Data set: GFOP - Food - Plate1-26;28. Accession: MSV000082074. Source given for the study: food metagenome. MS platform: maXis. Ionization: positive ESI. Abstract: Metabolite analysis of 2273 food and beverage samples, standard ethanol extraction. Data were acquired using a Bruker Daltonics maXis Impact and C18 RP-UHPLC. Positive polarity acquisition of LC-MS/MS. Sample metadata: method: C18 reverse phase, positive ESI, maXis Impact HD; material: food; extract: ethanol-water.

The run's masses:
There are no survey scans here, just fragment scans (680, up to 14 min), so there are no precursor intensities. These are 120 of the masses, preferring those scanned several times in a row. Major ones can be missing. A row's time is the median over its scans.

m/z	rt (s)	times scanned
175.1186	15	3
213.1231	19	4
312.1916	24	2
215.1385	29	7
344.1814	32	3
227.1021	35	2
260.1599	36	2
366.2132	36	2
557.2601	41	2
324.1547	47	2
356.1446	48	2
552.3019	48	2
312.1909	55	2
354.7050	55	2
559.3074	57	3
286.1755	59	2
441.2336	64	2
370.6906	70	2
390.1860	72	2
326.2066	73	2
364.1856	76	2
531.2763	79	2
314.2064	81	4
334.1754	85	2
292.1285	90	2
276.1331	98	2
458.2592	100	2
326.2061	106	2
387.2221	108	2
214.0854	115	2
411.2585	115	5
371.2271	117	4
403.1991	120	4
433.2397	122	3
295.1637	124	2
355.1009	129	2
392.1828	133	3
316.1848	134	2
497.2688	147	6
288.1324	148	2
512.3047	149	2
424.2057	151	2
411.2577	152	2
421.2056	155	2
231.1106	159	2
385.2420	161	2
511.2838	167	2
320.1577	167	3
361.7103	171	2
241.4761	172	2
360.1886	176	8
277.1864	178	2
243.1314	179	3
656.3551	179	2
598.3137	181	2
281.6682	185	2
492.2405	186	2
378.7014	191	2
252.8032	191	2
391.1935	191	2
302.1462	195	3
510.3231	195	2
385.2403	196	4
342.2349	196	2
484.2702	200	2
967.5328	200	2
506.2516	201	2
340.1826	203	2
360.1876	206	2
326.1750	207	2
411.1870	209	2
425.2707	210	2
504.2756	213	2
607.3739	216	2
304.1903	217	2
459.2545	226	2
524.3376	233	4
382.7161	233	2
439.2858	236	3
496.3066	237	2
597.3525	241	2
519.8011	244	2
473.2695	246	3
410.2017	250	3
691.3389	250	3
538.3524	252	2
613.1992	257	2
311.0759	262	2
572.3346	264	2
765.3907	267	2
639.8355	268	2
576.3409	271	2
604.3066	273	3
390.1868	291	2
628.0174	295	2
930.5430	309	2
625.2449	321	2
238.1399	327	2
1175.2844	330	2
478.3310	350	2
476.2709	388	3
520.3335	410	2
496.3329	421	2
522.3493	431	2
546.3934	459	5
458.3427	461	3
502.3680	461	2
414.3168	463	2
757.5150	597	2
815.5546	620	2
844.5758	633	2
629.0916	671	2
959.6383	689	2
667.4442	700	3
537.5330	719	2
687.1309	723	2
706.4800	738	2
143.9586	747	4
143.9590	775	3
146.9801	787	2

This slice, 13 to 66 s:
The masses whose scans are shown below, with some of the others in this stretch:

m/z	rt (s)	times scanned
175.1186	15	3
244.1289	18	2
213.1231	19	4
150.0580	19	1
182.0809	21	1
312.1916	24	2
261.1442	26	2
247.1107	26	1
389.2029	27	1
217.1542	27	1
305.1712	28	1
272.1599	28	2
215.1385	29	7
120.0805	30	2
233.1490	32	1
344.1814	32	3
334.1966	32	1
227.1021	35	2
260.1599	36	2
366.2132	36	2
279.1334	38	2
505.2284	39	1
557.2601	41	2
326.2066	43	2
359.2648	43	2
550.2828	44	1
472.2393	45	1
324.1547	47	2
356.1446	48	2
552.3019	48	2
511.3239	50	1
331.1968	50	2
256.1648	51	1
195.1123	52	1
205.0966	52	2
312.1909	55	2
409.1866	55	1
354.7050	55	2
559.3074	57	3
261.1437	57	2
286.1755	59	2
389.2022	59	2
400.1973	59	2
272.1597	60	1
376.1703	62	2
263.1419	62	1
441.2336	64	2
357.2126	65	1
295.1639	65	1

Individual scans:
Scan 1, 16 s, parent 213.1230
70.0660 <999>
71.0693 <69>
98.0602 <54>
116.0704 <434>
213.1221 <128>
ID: Likely Pro-Pro, O=C(O)C1CCCN1C(=O)C1CCCN1 or a close isomer (C10H16N2O3, [M+H]+). (p = 0.74). Class: Carboxylic acids and derivatives.
Fragment ions: m/z 213.1221 C10H17N2O3+ (precursor); m/z 116.0704 C5H10NO2+; m/z 98.0602 C5H8NO+; m/z 70.0660 C4H8N+

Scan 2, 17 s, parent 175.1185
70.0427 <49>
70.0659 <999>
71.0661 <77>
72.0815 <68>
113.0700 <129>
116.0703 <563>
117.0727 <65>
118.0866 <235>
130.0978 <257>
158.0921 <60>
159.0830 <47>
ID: Likely Arginine, NC(N)=NCCCC(N)C(=O)O (C6H14N4O2, [M+H]+). (p = 0.82). Class: Carboxylic acids and derivatives.
Fragment ions: m/z 158.0921 C6H12N3O2+; m/z 130.0978 C5H12N3O+; m/z 118.0866 C5H12NO2+ from *CCCC(N)C(=O)O; m/z 116.0703 C5H10NO2+ from *CCCC(N)C(=O)O; m/z 113.0700 C5H9N2O+; m/z 72.0815 C4H10N+; m/z 70.0659 C4H8N+
Candidates for C6H14N4O2 [M+H]+, with the chance of each: Arginine, NC(N)=NCCCC(N)C(=O)O: 0.82; none of these: 0.18

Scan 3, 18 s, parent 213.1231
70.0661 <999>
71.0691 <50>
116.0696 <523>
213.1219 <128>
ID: Likely Pro-Pro, O=C(O)C1CCCN1C(=O)C1CCCN1 or a close isomer (C10H16N2O3, [M+H]+). (p = 0.74). Class: Carboxylic acids and derivatives.
Fragment ions: m/z 213.1219 C10H17N2O3+ (precursor); m/z 116.0696 C5H10NO2+; m/z 70.0661 C4H8N+

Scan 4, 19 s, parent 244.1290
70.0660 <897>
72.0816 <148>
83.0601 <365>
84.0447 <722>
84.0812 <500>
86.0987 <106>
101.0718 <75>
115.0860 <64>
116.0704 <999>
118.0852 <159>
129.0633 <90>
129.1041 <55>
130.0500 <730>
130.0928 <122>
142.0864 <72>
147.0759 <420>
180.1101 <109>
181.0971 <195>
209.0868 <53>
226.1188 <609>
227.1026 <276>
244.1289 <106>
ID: [M+H]+ of C10H17N3O4; a weak lead is glutaminylproline, NC(=O)CCC(N)C(=O)N1CCCC1C(=O)O or something close to it. (p = 0.57). Class: Carboxylic acids and derivatives.
Fragment ions: m/z 244.1289 C10H18N3O4+ (precursor); m/z 227.1026 C10H15N2O4+; m/z 226.1188 C10H16N3O3+; m/z 181.0971 C9H13N2O2+; m/z 147.0759 C5H11N2O3+; m/z 142.0864 C7H12NO2+; m/z 130.0500 C5H8NO3+; m/z 118.0852 C5H12NO2+; m/z 116.0704 C5H10NO2+; m/z 115.0860 C5H11N2O+; m/z 101.0718 C4H9N2O+; m/z 84.0812 C5H10N+; m/z 84.0447 C4H6NO+; m/z 83.0601 C4H7N2+; m/z 72.0816 C4H10N+; m/z 70.0660 C4H8N+

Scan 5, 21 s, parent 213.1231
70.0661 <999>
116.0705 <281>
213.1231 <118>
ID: Likely Pro-Pro, O=C(O)C1CCCN1C(=O)C1CCCN1 or a close isomer (C10H16N2O3, [M+H]+). (p = 0.74). Class: Carboxylic acids and derivatives.
Fragment ions: m/z 213.1231 C10H17N2O3+ (precursor); m/z 116.0705 C5H10NO2+; m/z 70.0661 C4H8N+

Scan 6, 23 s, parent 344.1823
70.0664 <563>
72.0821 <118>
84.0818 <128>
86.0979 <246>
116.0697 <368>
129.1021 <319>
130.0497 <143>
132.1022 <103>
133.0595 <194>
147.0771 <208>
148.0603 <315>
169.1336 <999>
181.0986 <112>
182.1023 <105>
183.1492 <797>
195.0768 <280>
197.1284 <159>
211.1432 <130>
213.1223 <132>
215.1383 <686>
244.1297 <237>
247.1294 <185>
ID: Ion C15H26N3O6+, likely [M+H]+ of C15H25N3O6; structure open. This scan alone may not settle the call. (p = 0.87).
Fragment ions: m/z 247.1294 C10H19N2O5+; m/z 215.1383 C10H19N2O3+; m/z 213.1223 C10H17N2O3+; m/z 211.1432 C11H19N2O2+; m/z 197.1284 C10H17N2O2+; m/z 195.0768 C9H11N2O3+; m/z 183.1492 C10H19N2O+; m/z 182.1023 C6H16NO5+; m/z 169.1336 C9H17N2O+; m/z 148.0603 C5H10NO4+; m/z 147.0771 C5H11N2O3+; m/z 133.0595 C4H9N2O3+; m/z 132.1022 C6H14NO2+; m/z 130.0497 C5H8NO3+; m/z 129.1021 C6H13N2O+; m/z 116.0697 C5H10NO2+
Candidates for C15H25N3O6 [M+H]+, with the chance of each: Glu-Pro-Val, CC(C)C(NC(=O)C1CCCN1C(=O)C(N)CCC(=O)O)C(=O)O: 0.44; Glu-Val-Pro, CC(C)C(NC(=O)C(N)CCC(=O)O)C(=O)N1CCCC1C(=O)O: 0.03; none of these: 0.53

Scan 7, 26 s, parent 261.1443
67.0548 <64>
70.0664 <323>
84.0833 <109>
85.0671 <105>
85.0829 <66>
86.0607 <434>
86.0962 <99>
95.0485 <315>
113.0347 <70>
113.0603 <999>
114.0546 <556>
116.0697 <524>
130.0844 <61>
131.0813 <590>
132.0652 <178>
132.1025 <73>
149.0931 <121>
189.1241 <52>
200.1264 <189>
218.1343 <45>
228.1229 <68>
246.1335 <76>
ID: Likely CC(=CC(=O)N(O)CCCC(N)C(=O)O)CCO (C11H20N2O5, [M+H]+). (p = 0.76). Class: Carboxylic acids and derivatives.
Fragment ions: m/z 200.1264 C10H18NO3+; m/z 189.1241 C8H17N2O3+; m/z 132.1025 C6H14NO2+; m/z 132.0652 C5H10NO3+; m/z 131.0813 C5H11N2O2+; m/z 116.0697 C5H10NO2+ from *CCCC(N)C(=O)O; m/z 114.0546 C5H8NO2+; m/z 113.0603 C6H9O2+ from *C(=O)C=C(C)CCO; m/z 113.0347 C4H5N2O2+; m/z 95.0485 C6H7O+; m/z 86.0962 C5H12N+; m/z 86.0607 C4H8NO+; m/z 67.0548 C5H7+
Candidates for C11H20N2O5 [M+H]+, with the chance of each: CC(=CC(=O)N(O)CCCC(N)C(=O)O)CCO: 0.76; none of these: 0.24

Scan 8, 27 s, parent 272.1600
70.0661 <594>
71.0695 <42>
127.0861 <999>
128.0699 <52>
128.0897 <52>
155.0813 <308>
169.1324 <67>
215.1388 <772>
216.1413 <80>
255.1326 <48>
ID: [M+H]+ of C12H21N3O4; a weak lead is Gly-Pro-Val, CC(C)C(NC(=O)C1CCCN1C(=O)CN)C(=O)O or something close to it. (p = 0.66). Class: Polypeptides.
Fragment ions: m/z 255.1326 C12H19N2O4+; m/z 215.1388 C10H19N2O3+; m/z 169.1324 C9H17N2O+; m/z 155.0813 C7H11N2O2+; m/z 128.0699 C6H10NO2+; m/z 127.0861 C6H11N2O+; m/z 70.0661 C4H8N+

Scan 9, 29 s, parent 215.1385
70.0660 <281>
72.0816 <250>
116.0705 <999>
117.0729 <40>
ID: Likely Valylproline, CC(C)C(N)C(=O)N1CCCC1C(=O)O or a close isomer (C10H18N2O3, [M+H]+). (p = 0.77). Class: Carboxylic acids and derivatives.
Fragment ions: m/z 116.0705 C5H10NO2+; m/z 72.0816 C4H10N+; m/z 70.0660 C4H8N+

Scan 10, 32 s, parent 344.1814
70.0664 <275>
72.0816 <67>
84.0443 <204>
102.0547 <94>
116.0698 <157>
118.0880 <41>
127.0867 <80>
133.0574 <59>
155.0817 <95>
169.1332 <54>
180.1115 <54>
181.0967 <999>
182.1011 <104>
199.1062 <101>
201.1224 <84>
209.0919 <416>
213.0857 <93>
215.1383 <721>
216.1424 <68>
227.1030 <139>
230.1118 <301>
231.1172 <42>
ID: [M+H]+ of C15H25N3O6; a weak lead is Glu-Pro-Val, CC(C)C(NC(=O)C1CCCN1C(=O)C(N)CCC(=O)O)C(=O)O or something close to it. (p = 0.53).
Fragment ions: m/z 230.1118 C9H16N3O4+; m/z 227.1030 C10H15N2O4+; m/z 215.1383 C10H19N2O3+; m/z 213.0857 C9H13N2O4+; m/z 209.0919 C10H13N2O3+; m/z 201.1224 C9H17N2O3+; m/z 199.1062 C9H15N2O3+; m/z 181.0967 C9H13N2O2+; m/z 180.1115 C9H14N3O+; m/z 169.1332 C9H17N2O+; m/z 155.0817 C7H11N2O2+; m/z 127.0867 C6H11N2O+; m/z 116.0698 C5H10NO2+; m/z 102.0547 C4H8NO2+; m/z 84.0443 C4H6NO+; m/z 72.0816 C4H10N+

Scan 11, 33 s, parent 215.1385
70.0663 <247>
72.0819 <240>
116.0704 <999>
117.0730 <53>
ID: Composition C10H19N2O3+; not identified further. (p = 0.98). Class: Carboxylic acids and derivatives. This scan alone may not settle the call.
Fragment ions: m/z 116.0704 C5H10NO2+

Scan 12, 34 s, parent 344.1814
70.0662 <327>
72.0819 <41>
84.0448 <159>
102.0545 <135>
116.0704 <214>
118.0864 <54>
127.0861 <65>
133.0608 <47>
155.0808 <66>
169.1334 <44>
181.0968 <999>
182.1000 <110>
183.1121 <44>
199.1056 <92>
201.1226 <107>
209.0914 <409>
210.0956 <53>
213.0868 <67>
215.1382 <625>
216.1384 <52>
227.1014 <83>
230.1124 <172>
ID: [M+H]+ of C15H25N3O6; a weak lead is Glu-Pro-Val, CC(C)C(NC(=O)C1CCCN1C(=O)C(N)CCC(=O)O)C(=O)O or something close to it. (p = 0.53).
Fragment ions: m/z 230.1124 C9H16N3O4+; m/z 227.1014 C10H15N2O4+; m/z 216.1384 C14H18NO+; m/z 215.1382 C10H19N2O3+; m/z 213.0868 C9H13N2O4+; m/z 209.0914 C10H13N2O3+; m/z 201.1226 C9H17N2O3+; m/z 199.1056 C9H15N2O3+; m/z 183.1121 C9H15N2O2+; m/z 181.0968 C9H13N2O2+; m/z 169.1334 C9H17N2O+; m/z 155.0808 C7H11N2O2+; m/z 133.0608 C4H9N2O3+; m/z 127.0861 C6H11N2O+; m/z 118.0864 C5H12NO2+; m/z 116.0704 C5H10NO2+; m/z 102.0545 C4H8NO2+; m/z 84.0448 C4H6NO+

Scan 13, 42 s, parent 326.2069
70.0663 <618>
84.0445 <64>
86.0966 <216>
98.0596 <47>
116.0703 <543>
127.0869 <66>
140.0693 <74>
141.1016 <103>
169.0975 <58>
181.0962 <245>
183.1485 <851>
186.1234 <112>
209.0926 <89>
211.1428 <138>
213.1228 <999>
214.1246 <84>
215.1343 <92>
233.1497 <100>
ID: [M+H]+ of C16H27N3O4; a weak lead is Ile-Pro-Pro, CCC(C)C(N)C(=O)N1CCCC1C(=O)N1CCCC1C(=O)O or something close to it. (p = 0.51). Class: Polypeptides.
Fragment ions: m/z 233.1497 C10H21N2O4+; m/z 213.1228 C10H17N2O3+; m/z 211.1428 C11H19N2O2+; m/z 209.0926 C10H13N2O3+; m/z 186.1234 C8H16N3O2+; m/z 183.1485 C10H19N2O+; m/z 181.0962 C9H13N2O2+; m/z 169.0975 C8H13N2O2+; m/z 141.1016 C7H13N2O+; m/z 140.0693 C7H10NO2+; m/z 127.0869 C6H11N2O+; m/z 116.0703 C5H10NO2+; m/z 98.0596 C5H8NO+; m/z 86.0966 C5H12N+; m/z 84.0445 C4H6NO+
Candidates for C16H27N3O4 [M+H]+, with the chance of each: Ile-Pro-Pro, CCC(C)C(N)C(=O)N1CCCC1C(=O)N1CCCC1C(=O)O: 0.34; Leu-Pro-Pro, CC(C)CC(N)C(=O)N1CCCC1C(=O)N1CCCC1C(=O)O: 0.30; none of these: 0.36

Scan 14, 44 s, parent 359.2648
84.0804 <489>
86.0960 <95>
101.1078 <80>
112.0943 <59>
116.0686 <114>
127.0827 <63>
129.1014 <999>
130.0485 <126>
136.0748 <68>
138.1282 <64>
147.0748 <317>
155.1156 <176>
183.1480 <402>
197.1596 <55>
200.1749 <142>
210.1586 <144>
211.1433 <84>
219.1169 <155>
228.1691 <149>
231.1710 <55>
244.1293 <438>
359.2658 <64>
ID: Ion formula probably C17H35N4O4+. (p = 0.56).
Fragment ions: m/z 359.2658 C17H35N4O4+ (precursor); m/z 244.1293 C10H18N3O4+; m/z 231.1710 C11H23N2O3+; m/z 228.1691 C11H22N3O2+; m/z 211.1433 C11H19N2O2+; m/z 210.1586 C11H20N3O+; m/z 200.1749 C10H22N3O+; m/z 183.1480 C10H19N2O+; m/z 147.0748 C5H11N2O3+; m/z 138.1282 C9H16N+; m/z 136.0748 C8H10NO+; m/z 129.1014 C6H13N2O+; m/z 101.1078 C5H13N2+; m/z 86.0960 C5H12N+; m/z 84.0804 C5H10N+
Candidates for C17H34N4O4 [M+H]+, with the chance of each: Lys-Val-Ile, CCC(C)C(NC(=O)C(NC(=O)C(N)CCCCN)C(C)C)C(=O)O: 0.15; Lys-Val-Leu, CC(C)CC(NC(=O)C(NC(=O)C(N)CCCCN)C(C)C)C(=O)O: 0.10; Lys-Ile-Val, CCC(C)C(NC(=O)C(N)CCCCN)C(=O)NC(C(=O)O)C(C)C: 0.03; none of these: 0.72

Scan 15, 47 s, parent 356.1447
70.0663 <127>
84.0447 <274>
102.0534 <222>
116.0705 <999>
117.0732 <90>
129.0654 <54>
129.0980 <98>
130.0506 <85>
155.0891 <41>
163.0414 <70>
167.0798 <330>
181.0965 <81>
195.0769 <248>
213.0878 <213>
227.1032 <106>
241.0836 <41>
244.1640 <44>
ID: Ion C15H22N3O7+, likely [M+H]+ of C15H21N3O7; structure open. (p = 0.70).
Fragment ions: m/z 227.1032 C10H15N2O4+; m/z 213.0878 C9H13N2O4+; m/z 195.0769 C9H11N2O3+; m/z 181.0965 C9H13N2O2+; m/z 167.0798 C8H11N2O2+; m/z 130.0506 C5H8NO3+; m/z 129.0654 C5H9N2O2+; m/z 116.0705 C5H10NO2+; m/z 102.0534 C4H8NO2+; m/z 84.0447 C4H6NO+
Candidates, with the chance of each: Glu-Glu-Pro, NC(CCC(=O)O)C(=O)NC(CCC(=O)O)C(=O)N1CCCC1C(=O)O as [M+H-H2O]+: 0.18; O=C(O)CCC(NC(=O)C1CCC(=O)N1)C(=O)N1CCCC1C(=O)O as [M+H]+ (in silico): 0.13; none of these: 0.69

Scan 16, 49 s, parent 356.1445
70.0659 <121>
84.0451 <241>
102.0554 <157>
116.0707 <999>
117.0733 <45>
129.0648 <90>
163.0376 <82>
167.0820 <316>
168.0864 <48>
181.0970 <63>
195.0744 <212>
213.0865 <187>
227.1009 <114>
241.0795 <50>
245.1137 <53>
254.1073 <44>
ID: Ion C15H22N3O7+, likely [M+H]+ of C15H21N3O7; structure open. (p = 0.70).
Fragment ions: m/z 245.1137 C10H17N2O5+; m/z 241.0795 C10H13N2O5+; m/z 227.1009 C10H15N2O4+; m/z 213.0865 C9H13N2O4+; m/z 195.0744 C9H11N2O3+; m/z 181.0970 C9H13N2O2+; m/z 167.0820 C8H11N2O2+; m/z 163.0376 C9H7O3+; m/z 129.0648 C5H9N2O2+; m/z 116.0707 C5H10NO2+; m/z 102.0554 C4H8NO2+; m/z 84.0451 C4H6NO+; m/z 70.0659 C4H8N+
Candidates, with the chance of each: Glu-Glu-Pro, NC(CCC(=O)O)C(=O)NC(CCC(=O)O)C(=O)N1CCCC1C(=O)O as [M+H-H2O]+: 0.18; O=C(O)CCC(NC(=O)C1CCC(=O)N1)C(=O)N1CCCC1C(=O)O as [M+H]+ (in silico): 0.13; none of these: 0.69

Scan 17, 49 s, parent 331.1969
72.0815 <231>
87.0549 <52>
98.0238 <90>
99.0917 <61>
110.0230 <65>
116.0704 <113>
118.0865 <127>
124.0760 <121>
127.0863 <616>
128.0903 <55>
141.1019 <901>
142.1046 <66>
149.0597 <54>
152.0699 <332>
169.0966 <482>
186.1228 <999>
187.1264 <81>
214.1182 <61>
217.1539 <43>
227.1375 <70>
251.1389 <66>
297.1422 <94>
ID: [M+H]+ of C14H26N4O5; a weak lead is Asn-Val-Val, CC(C)C(NC(=O)C(NC(=O)C(N)CC(N)=O)C(C)C)C(=O)O or something close to it. (p = 0.61).
Fragment ions: m/z 251.1389 C13H19N2O3+; m/z 227.1375 C11H19N2O3+; m/z 217.1539 C10H21N2O3+; m/z 214.1182 C9H16N3O3+; m/z 186.1228 C8H16N3O2+; m/z 169.0966 C8H13N2O2+; m/z 152.0699 C8H10NO2+; m/z 149.0597 C9H9O2+; m/z 141.1019 C7H13N2O+; m/z 127.0863 C6H11N2O+; m/z 124.0760 C7H10NO+; m/z 118.0865 C5H12NO2+; m/z 116.0704 C5H10NO2+; m/z 110.0230 C5H4NO2+; m/z 99.0917 C5H11N2+; m/z 98.0238 C4H4NO2+; m/z 87.0549 C3H7N2O+; m/z 72.0815 C4H10N+

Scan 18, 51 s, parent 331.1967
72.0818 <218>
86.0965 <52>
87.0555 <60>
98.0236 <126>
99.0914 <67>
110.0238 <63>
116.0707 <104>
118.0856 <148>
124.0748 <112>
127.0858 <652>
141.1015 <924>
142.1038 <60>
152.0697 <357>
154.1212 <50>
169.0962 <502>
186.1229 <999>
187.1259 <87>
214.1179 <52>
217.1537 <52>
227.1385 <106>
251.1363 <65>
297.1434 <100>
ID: [M+H]+ of C14H26N4O5; a weak lead is Asn-Val-Val, CC(C)C(NC(=O)C(NC(=O)C(N)CC(N)=O)C(C)C)C(=O)O or something close to it. (p = 0.62).
Fragment ions: m/z 251.1363 C13H19N2O3+; m/z 227.1385 C11H19N2O3+; m/z 217.1537 C10H21N2O3+; m/z 214.1179 C9H16N3O3+; m/z 186.1229 C8H16N3O2+; m/z 169.0962 C8H13N2O2+; m/z 154.1212 C9H16NO+; m/z 152.0697 C8H10NO2+; m/z 141.1015 C7H13N2O+; m/z 127.0858 C6H11N2O+; m/z 124.0748 C7H10NO+; m/z 118.0856 C5H12NO2+; m/z 116.0707 C5H10NO2+; m/z 110.0238 C5H4NO2+; m/z 99.0914 C5H11N2+; m/z 98.0236 C4H4NO2+; m/z 87.0555 C3H7N2O+; m/z 86.0965 C5H12N+

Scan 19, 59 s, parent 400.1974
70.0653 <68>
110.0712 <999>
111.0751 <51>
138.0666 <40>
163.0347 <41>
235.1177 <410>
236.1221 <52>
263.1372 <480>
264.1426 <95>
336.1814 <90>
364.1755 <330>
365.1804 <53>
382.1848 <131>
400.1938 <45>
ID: Likely NC(Cc1cnc[nH]1)C(=O)N1CCCC1C(=O)NC(Cc1ccccc1)C(=O)O or a close isomer (C20H25N5O4, [M+H]+). (p = 0.76). Class: Polypeptides.
Fragment ions: m/z 400.1938 C20H26N5O4+ (precursor); m/z 382.1848 C20H24N5O3+; m/z 364.1755 C20H22N5O2+; m/z 336.1814 C19H22N5O+; m/z 263.1372 C14H19N2O3+; m/z 235.1177 C11H15N4O2+; m/z 138.0666 C6H8N3O+; m/z 110.0712 C5H8N3+; m/z 70.0653 C4H8N+

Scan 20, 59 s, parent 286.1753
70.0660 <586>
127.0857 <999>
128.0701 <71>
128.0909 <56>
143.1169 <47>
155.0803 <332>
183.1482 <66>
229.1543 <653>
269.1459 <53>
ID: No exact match. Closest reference: diprotin A, CCC(C)C(N)C(=O)N1CCCC1C(=O)NC(C(=O)O)C(C)CC ([M+H]+ 342.2387), shifted by -56.0626 (-C4H8). Likely C13H23N3O4, observed as [M+H]+. Treat the relationship as a lead only.
Fragment ions: m/z 229.1543 C11H21N2O3+; m/z 183.1482 C10H19N2O+; m/z 155.0803 C7H11N2O2+; m/z 127.0857 C6H11N2O+; m/z 70.0660 C4H8N+

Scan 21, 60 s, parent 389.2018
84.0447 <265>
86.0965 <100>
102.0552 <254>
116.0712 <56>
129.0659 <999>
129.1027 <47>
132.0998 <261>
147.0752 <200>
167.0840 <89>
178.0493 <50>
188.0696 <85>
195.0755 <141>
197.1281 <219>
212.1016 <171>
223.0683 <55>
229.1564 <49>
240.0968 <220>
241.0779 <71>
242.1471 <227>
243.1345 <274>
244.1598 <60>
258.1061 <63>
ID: [M+H]+ of C16H28N4O7; a weak lead is Glu-Gln-Leu, CC(C)CC(NC(=O)C(CCC(N)=O)NC(=O)C(N)CCC(=O)O)C(=O)O or something close to it. (p = 0.51). Class: Carboxylic acids and derivatives.
Fragment ions: m/z 258.1061 C10H16N3O5+; m/z 243.1345 C11H19N2O4+; m/z 241.0779 C5H13N4O7+; m/z 240.0968 C10H14N3O4+; m/z 212.1016 C9H14N3O3+; m/z 197.1281 C10H17N2O2+; m/z 195.0755 C9H11N2O3+; m/z 188.0696 C11H10NO2+; m/z 178.0493 C9H8NO3+; m/z 167.0840 C13H11+; m/z 147.0752 C5H11N2O3+; m/z 129.1027 C6H13N2O+; m/z 129.0659 C5H9N2O2+; m/z 116.0712 C5H10NO2+; m/z 102.0552 C4H8NO2+; m/z 86.0965 C5H12N+; m/z 84.0447 C4H6NO+
Candidates for C16H28N4O7 [M+H]+, with the chance of each: Glu-Gln-Leu, CC(C)CC(NC(=O)C(CCC(N)=O)NC(=O)C(N)CCC(=O)O)C(=O)O: 0.24; Glu-Gln-Ile, CCC(C)C(NC(=O)C(CCC(N)=O)NC(=O)C(N)CCC(=O)O)C(=O)O: 0.06; Gln-Glu-Leu, CC(C)CC(NC(=O)C(CCC(=O)O)NC(=O)C(N)CCC(N)=O)C(=O)O: 0.03; none of these: 0.67

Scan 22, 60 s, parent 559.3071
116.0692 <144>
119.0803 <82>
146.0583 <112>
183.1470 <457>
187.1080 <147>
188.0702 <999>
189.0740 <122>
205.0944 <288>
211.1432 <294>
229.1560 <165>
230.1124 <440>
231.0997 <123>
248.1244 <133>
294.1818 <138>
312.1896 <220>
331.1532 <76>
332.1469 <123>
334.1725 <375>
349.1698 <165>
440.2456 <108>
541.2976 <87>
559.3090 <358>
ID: Small ions: 119.0803 C4H11N2O2+, 116.0692 C5H10NO2+.

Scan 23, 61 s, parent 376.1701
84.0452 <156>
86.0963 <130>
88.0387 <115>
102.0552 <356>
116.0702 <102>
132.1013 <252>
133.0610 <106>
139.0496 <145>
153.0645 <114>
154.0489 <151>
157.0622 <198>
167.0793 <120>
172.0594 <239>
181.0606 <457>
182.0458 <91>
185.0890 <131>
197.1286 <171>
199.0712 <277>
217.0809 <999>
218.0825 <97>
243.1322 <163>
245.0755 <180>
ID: Ion C15H26N3O8+, likely [M+H]+ of C15H25N3O8; structure open. (p = 0.95). Class: Polypeptides.
Fragment ions: m/z 245.0755 C9H13N2O6+; m/z 243.1322 C11H19N2O4+; m/z 217.0809 C8H13N2O5+; m/z 199.0712 C8H11N2O4+; m/z 197.1286 C10H17N2O2+; m/z 181.0606 C8H9N2O3+; m/z 172.0594 C7H10NO4+; m/z 157.0622 C9H7N3+•; m/z 154.0489 C7H8NO3+; m/z 153.0645 C7H9N2O2+; m/z 139.0496 C6H7N2O2+; m/z 133.0610 C4H9N2O3+; m/z 132.1013 C6H14NO2+; m/z 116.0702 C5H10NO2+; m/z 102.0552 C4H8NO2+; m/z 88.0387 C3H6NO2+; m/z 86.0963 C5H12N+; m/z 84.0452 C4H6NO+
Candidates for C15H25N3O8 [M+H]+, with the chance of each: Asp-Glu-Leu, CC(C)CC(NC(=O)C(CCC(=O)O)NC(=O)C(N)CC(=O)O)C(=O)O: 0.10; Asp-Glu-Ile, CCC(C)C(NC(=O)C(CCC(=O)O)NC(=O)C(N)CC(=O)O)C(=O)O: 0.07; Glu-Asp-Ile, CCC(C)C(NC(=O)C(CC(=O)O)NC(=O)C(N)CCC(=O)O)C(=O)O: 0.04; none of these: 0.79

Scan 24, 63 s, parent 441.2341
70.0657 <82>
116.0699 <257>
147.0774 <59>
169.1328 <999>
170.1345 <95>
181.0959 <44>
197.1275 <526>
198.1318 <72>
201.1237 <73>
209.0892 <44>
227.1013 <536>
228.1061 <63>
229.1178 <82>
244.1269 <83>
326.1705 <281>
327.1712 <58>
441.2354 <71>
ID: Ion C20H33N4O7+, likely [M+H]+ of C20H32N4O7; structure open. (p = 0.98). Class: Polypeptides.
Fragment ions: m/z 441.2354 C20H33N4O7+ (precursor); m/z 326.1705 C15H24N3O5+; m/z 244.1269 C10H18N3O4+; m/z 229.1178 C10H17N2O4+; m/z 227.1013 C10H15N2O4+; m/z 201.1237 C9H17N2O3+; m/z 197.1275 C10H17N2O2+; m/z 181.0959 C9H13N2O2+; m/z 169.1328 C9H17N2O+; m/z 116.0699 C5H10NO2+; m/z 70.0657 C4H8N+
Candidates for C20H32N4O7 [M+H]+, with the chance of each: CC(C)C(NC(=O)C1CCCN1)C(=O)NC(CCC(=O)O)C(=O)N1CCCC1C(=O)O (in silico): 0.22; none of these: 0.78

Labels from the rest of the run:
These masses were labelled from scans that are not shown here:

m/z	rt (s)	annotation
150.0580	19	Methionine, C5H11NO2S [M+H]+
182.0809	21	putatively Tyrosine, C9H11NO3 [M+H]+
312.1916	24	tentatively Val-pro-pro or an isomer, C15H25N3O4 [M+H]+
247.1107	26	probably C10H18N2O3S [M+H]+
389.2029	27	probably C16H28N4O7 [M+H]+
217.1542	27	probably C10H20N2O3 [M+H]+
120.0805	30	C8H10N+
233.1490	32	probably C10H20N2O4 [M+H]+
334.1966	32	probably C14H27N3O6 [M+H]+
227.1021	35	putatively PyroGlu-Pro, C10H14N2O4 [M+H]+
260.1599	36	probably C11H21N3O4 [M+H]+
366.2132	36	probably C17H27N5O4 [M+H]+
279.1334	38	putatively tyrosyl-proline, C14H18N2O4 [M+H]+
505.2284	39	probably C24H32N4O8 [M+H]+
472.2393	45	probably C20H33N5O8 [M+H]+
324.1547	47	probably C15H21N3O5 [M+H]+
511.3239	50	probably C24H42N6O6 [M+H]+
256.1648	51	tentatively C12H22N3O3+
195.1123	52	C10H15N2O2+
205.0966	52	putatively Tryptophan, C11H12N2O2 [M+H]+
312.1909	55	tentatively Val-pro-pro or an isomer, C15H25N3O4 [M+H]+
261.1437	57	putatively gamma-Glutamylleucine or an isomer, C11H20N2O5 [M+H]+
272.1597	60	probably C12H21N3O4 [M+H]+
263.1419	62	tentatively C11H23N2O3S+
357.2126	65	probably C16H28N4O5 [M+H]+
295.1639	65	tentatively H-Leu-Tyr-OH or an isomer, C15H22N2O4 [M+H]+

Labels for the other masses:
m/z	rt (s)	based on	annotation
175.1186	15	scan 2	likely Arginine, C6H14N4O2 [M+H]+
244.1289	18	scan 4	tentatively glutaminylproline or an isomer, C10H17N3O4 [M+H]+
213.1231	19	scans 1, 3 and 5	likely Pro-Pro or an isomer, C10H16N2O3 [M+H]+
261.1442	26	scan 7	likely CC(=CC(=O)N(O)CCCC(N)C(=O)O)CCO, C11H20N2O5 [M+H]+
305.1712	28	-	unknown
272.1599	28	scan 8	tentatively Gly-Pro-Val or an isomer, C12H21N3O4 [M+H]+
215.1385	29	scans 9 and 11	likely Valylproline or an isomer, C10H18N2O3 [M+H]+
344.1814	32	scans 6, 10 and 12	tentatively Glu-Pro-Val or an isomer, C15H25N3O6 [M+H]+
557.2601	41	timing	probably [2M+H]+ of the molecule that gives 279.1334 (putatively tyrosyl-proline)
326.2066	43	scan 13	tentatively Ile-Pro-Pro or an isomer, C16H27N3O4 [M+H]+
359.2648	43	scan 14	tentatively C17H35N4O4+
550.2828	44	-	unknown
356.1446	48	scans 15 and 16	probably C15H21N3O7 [M+H]+
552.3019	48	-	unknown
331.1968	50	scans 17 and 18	tentatively Asn-Val-Val or an isomer, C14H26N4O5 [M+H]+
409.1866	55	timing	probably [2M+H]+ of the molecule that gives 205.0966 (putatively Tryptophan)
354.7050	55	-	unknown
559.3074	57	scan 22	unknown
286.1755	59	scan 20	probably C13H23N3O4 [M+H]+
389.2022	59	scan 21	tentatively Glu-Gln-Leu or an isomer, C16H28N4O7 [M+H]+
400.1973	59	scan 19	likely NC(Cc1cnc[nH]1)C(=O)N1CCCC1C(=O)NC(Cc1ccccc1)C(=O)O or an isomer, C20H25N5O4 [M+H]+
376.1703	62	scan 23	probably C15H25N3O8 [M+H]+
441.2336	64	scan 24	probably C20H32N4O7 [M+H]+

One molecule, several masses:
- At 38 s, 2 masses probably come from one molecule, putatively tyrosyl-proline (C14H18N2O4): 279.1334 [M+H]+ and 557.2601 [2M+H]+.
- At 52 s, 2 masses probably come from one molecule, putatively Tryptophan (C11H12N2O2): 205.0966 [M+H]+ and 409.1866 [2M+H]+.